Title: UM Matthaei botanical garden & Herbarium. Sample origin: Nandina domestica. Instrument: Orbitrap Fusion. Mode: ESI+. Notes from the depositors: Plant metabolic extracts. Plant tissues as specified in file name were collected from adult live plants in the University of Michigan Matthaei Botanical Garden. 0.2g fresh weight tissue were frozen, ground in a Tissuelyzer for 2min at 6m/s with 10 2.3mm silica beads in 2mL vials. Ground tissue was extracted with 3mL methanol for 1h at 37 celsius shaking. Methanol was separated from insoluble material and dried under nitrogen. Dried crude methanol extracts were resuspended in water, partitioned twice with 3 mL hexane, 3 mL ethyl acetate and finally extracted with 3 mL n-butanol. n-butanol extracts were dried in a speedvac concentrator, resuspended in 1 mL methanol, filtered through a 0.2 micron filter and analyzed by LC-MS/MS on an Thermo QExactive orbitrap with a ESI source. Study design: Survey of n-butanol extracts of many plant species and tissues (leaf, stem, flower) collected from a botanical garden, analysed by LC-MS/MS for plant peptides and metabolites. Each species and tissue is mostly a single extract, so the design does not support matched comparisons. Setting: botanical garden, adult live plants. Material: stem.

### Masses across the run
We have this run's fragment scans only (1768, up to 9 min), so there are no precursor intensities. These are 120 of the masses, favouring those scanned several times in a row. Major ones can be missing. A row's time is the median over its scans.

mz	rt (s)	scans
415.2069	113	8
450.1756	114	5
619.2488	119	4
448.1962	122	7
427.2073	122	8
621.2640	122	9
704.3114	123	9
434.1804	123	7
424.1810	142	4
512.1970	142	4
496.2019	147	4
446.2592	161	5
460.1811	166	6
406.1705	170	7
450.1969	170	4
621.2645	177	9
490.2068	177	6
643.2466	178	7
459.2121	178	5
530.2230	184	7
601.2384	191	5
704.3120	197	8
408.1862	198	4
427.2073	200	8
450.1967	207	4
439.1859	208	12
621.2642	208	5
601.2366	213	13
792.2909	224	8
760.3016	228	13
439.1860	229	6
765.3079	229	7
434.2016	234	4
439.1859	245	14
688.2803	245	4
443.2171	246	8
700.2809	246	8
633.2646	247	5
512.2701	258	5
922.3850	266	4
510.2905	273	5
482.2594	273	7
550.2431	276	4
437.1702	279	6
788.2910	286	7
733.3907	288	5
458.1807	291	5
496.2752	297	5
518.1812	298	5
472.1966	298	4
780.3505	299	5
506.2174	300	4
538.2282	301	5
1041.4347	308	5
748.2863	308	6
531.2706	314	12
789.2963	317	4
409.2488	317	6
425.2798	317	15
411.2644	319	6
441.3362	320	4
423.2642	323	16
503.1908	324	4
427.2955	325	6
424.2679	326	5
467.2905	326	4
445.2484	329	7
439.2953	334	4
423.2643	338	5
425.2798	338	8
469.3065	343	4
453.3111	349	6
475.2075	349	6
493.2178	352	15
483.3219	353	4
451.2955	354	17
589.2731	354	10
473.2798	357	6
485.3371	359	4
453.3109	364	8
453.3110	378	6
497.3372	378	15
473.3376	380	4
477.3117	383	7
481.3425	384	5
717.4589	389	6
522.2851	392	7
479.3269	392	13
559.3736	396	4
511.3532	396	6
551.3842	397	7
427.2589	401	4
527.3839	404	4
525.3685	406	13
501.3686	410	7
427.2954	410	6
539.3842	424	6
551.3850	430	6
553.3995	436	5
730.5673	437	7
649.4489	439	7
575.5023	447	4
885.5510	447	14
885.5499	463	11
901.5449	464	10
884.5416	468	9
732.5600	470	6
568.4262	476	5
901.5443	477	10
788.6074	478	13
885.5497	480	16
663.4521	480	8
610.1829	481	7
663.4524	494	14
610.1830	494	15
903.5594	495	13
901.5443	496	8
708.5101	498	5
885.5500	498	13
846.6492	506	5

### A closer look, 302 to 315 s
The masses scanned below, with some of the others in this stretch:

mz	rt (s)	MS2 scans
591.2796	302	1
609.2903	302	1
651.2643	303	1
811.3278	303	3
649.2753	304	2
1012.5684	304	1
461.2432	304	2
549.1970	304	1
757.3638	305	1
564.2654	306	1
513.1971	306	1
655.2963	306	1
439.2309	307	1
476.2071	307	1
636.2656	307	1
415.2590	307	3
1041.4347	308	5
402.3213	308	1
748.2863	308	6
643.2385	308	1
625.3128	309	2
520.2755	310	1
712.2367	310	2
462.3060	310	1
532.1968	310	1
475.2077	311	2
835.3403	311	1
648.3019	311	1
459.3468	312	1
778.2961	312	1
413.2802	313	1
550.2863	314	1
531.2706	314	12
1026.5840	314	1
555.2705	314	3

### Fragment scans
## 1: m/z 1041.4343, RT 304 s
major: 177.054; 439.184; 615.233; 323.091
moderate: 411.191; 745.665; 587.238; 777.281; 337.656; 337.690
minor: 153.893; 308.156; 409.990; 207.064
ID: Tentative composition C48H74KO22+. This ion alone may not settle the call. Confidence 0.69.
Peak assignments:
- 777.281: C34H49O20+
- 615.233: C21H43O20+
- 587.238: C20H43O19+
- 323.091: C19H15O5+

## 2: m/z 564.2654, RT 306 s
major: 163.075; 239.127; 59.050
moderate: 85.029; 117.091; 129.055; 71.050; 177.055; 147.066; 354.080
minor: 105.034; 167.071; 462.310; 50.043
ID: Ion C25H42NO13+, likely [M+NH4]+ of C25H38O13; structure open. This scan alone may not settle the call. Confidence 0.75.
Peak assignments:
- 239.127: C13H19O4+
- 163.075: C10H11O2+
- 147.066: C6H11O4+
- 129.055: C6H9O3+
- 117.091: C6H13O2+
- 85.029: C4H5O2+
- 71.050: C4H7O+
- 59.050: C3H7O+

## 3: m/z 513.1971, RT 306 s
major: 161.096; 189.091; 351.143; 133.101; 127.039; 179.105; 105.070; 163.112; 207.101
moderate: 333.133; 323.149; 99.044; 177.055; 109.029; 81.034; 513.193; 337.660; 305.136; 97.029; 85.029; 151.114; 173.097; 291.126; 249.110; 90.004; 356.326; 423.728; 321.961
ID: Tentative composition C24H33O12+. Confidence 0.81.
Peak assignments:
- 513.193: C24H33O12+ precursor
- 351.143: C18H23O7+
- 333.133: C18H21O6+
- 323.149: C17H23O6+
- 207.101: C12H15O3+
- 189.091: C12H13O2+
- 179.105: C11H15O2+
- 163.112: C11H15O+
- 161.096: C11H13O+
- 133.101: C10H13+
- 127.039: C6H7O3+
- 109.029: C6H5O2+
- 105.070: C8H9+
- 99.044: C5H7O2+
- 97.029: C5H5O2+
- 85.029: C4H5O2+
- 81.034: C5H5O+

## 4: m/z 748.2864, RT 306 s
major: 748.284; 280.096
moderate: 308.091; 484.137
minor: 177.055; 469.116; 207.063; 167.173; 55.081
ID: Tentative composition C37H47O16+. The selected precursor is its M+1 isotope peak.

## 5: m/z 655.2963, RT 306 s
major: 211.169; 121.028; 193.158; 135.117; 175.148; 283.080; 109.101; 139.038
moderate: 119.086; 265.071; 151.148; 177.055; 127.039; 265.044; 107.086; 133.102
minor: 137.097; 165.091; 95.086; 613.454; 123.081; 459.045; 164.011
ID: Low-mass fragments fit 151.148 C11H19+, 139.038 C7H7O3+, 135.117 C10H15+, 127.039 C6H7O3+, 119.086 C9H11+, 109.101 C8H13+.

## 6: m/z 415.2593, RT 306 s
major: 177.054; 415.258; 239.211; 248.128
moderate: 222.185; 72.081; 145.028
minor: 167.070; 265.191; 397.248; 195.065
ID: Ion C24H35N2O4+, likely [M+H]+ of C24H34N2O4; structure open. Confidence 0.78. Likely class: Phenols.
Peak assignments:
- 415.258: C24H35N2O4+ precursor
- 248.128: C14H18NO3+
- 239.211: C14H27N2O+
- 222.185: C14H24NO+
- 145.028: C9H5O2+
- 72.081: C4H10N+

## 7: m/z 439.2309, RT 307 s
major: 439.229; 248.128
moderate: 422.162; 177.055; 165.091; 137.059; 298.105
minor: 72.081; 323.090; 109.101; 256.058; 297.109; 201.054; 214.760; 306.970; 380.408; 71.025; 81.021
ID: Tentative composition C21H36NaO8+. This scan alone may not settle the call.

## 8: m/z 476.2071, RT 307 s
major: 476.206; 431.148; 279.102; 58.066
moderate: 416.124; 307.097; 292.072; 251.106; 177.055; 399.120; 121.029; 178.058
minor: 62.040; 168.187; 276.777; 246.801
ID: Precursor loses C2H7N to 431.148. Candidate ion formulas, none certain: C28H30NO6+, score 0.54. The first would be C28H29NO6 as [M+H]+. Under C28H30NO6+: fragment formulas: 431.148 C26H23O6+, 307.097 C19H15O4+, 279.102 C18H15O3+, 251.106 C17H15O2+, 121.029 C7H5O2+, 58.066 C3H8N+.

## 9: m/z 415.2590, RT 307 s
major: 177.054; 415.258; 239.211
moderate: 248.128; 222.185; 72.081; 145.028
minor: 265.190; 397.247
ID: Ion C24H35N2O4+, likely [M+H]+ of C24H34N2O4; structure open. Confidence 0.78. Likely class: Phenols.
Peak assignments:
- 415.258: C24H35N2O4+ precursor
- 248.128: C14H18NO3+
- 239.211: C14H27N2O+
- 222.185: C14H24NO+
- 145.028: C9H5O2+
- 72.081: C4H10N+

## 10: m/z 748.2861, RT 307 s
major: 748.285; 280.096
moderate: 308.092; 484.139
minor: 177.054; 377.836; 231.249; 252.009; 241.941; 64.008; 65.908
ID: Tentative composition C37H47O16+. The selected precursor is its M+1 isotope peak.

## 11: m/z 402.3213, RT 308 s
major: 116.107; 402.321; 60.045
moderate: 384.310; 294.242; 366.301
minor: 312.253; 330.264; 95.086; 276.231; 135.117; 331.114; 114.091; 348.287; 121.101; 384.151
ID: Tentative composition C22H44NO5+. Confidence 0.61.
Peak assignments:
- 402.321: C22H44NO5+ precursor
- 384.310: C22H42NO4+ loss of H2O
- 366.301: C22H40NO3+ loss of 2 H2O
- 330.264: C18H36NO4+ loss of C4H8O
- 312.253: C18H34NO3+ loss of C4H10O2
- 116.107: C6H14NO+
- 60.045: C2H6NO+

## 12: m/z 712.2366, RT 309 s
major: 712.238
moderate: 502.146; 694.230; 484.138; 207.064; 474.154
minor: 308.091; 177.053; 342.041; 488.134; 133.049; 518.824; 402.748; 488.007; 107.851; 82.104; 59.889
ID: Tentative composition C35H39KN5O9+. This ion alone may not settle the call. Confidence 0.60.
Peak assignments:
- 712.238: C35H39KN5O9+ precursor
- 207.064: C7H12KN4O+
- 133.049: C5H9O4+

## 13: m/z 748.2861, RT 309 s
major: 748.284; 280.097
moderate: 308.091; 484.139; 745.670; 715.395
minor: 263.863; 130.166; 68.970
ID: Tentative composition C37H47O16+. The selected precursor is its M+1 isotope peak.

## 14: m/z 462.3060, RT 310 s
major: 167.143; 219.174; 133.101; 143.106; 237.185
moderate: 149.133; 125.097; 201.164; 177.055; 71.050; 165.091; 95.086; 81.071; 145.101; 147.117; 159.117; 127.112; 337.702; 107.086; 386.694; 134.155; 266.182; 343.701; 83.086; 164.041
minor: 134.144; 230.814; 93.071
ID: Ion C23H44NO8+, likely [M+NH4]+ of C23H40O8; structure open. Confidence 0.79.
Peak assignments:
- 237.185: C15H25O2+
- 219.174: C15H23O+
- 201.164: C15H21+
- 167.143: C11H19O+
- 165.091: C10H13O2+
- 159.117: C12H15+
- 149.133: C11H17+
- 147.117: C11H15+
- 145.101: C11H13+
- 143.106: C8H15O2+
- 133.101: C10H13+
- 127.112: C8H15O+
- 125.097: C8H13O+
- 107.086: C8H11+
- 95.086: C7H11+
- 83.086: C6H11+
- 81.071: C6H9+
- 71.050: C4H7O+

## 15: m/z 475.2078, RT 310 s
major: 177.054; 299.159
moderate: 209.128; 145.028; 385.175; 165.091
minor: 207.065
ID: Ion C24H31N2O8+, likely [M+H]+ of C24H30N2O8; structure open. Confidence 0.89.
Peak assignments:
- 385.175: C21H25N2O5+ loss of C3H6O3
- 299.159: C14H23N2O5+
- 209.128: C11H17N2O2+
- 165.091: C10H13O2+
- 145.028: C9H5O2+

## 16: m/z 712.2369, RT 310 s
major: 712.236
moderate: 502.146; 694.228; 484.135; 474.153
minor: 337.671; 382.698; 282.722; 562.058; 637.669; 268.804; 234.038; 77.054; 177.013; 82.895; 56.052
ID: Tentative composition C35H39KN5O9+. This ion alone may not settle the call. Confidence 0.73.
Peak assignments:
- 712.236: C35H39KN5O9+ precursor
- 694.228: C35H37KN5O8+ loss of H2O
- 177.013: C4H5N2O6+

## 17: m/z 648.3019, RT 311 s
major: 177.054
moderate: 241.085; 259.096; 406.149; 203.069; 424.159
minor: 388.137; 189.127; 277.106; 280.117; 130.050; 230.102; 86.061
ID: Tentative composition C33H46NO12+. Confidence 0.84.
Peak assignments:
- 424.159: C20H26NO9+
- 406.149: C20H24NO8+
- 388.137: C20H22NO7+
- 259.096: C15H15O4+
- 241.085: C15H13O3+
- 203.069: C12H11O3+

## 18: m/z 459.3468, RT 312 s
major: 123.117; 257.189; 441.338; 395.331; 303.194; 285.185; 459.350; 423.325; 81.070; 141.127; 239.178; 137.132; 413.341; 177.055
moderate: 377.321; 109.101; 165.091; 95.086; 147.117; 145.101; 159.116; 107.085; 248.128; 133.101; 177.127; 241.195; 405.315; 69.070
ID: Composition C29H47O4+; not identified further. Confidence 0.99.
Peak assignments:
- 459.350: C29H47O4+ precursor
- 423.325: C29H43O2+ loss of 2 H2O
- 413.341: C28H45O2+ loss of CH2O2
- 405.315: C29H41O+ loss of 3 H2O
- 395.331: C28H43O+ loss of CH2O2 + H2O
- 377.321: C28H41+
- 285.185: C19H25O2+
- 257.189: C18H25O+
- 241.195: C18H25+
- 177.127: C12H17O+
- 165.091: C10H13O2+
- 159.116: C12H15+
- 147.117: C11H15+
- 145.101: C11H13+
- 141.127: C9H17O+
- 137.132: C10H17+
- 133.101: C10H13+
- 123.117: C9H15+
- 109.101: C8H13+
- 107.085: C8H11+
- 95.086: C7H11+
- 81.070: C6H9+
- 69.070: C5H9+

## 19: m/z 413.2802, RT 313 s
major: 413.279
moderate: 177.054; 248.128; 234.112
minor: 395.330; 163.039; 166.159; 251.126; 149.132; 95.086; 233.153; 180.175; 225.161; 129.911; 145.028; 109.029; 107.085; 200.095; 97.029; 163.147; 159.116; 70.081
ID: Low-mass fragments fit 166.159 C11H20N+, 159.116 C12H15+, 149.132 C11H17+, 109.029 C6H5O2+, 107.085 C8H11+, 97.029 C5H5O2+, 95.086 C7H11+. Candidate ion formulas, none certain: C25H37N2O3+, score 0.17.

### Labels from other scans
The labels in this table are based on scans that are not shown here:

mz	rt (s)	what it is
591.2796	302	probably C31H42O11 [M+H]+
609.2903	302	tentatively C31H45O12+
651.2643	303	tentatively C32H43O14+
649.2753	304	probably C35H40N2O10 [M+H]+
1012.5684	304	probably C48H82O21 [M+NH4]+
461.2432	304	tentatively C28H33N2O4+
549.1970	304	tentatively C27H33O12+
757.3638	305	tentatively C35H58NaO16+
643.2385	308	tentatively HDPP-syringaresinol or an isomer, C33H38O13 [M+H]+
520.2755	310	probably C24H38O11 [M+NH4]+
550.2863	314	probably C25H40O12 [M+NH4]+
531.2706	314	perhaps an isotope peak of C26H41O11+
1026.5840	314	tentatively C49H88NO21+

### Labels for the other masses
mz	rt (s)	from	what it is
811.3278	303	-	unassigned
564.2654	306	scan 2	probably C25H38O13 [M+NH4]+
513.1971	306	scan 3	tentatively C24H33O12+
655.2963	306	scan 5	unassigned
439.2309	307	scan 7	tentatively C21H36NaO8+
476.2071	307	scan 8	unassigned
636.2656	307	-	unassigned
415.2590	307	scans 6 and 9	probably C24H34N2O4 [M+H]+
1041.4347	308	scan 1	tentatively C48H74KO22+
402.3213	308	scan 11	tentatively C22H44NO5+
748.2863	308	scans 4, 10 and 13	perhaps an isotope peak of C37H47O16+
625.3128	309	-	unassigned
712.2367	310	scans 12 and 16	tentatively C35H39KN5O9+
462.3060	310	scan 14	probably C23H40O8 [M+NH4]+
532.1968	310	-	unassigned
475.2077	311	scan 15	probably C24H30N2O8 [M+H]+
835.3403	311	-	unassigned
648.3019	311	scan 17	tentatively C33H46NO12+
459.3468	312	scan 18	C29H47O4+
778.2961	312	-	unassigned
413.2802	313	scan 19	unassigned
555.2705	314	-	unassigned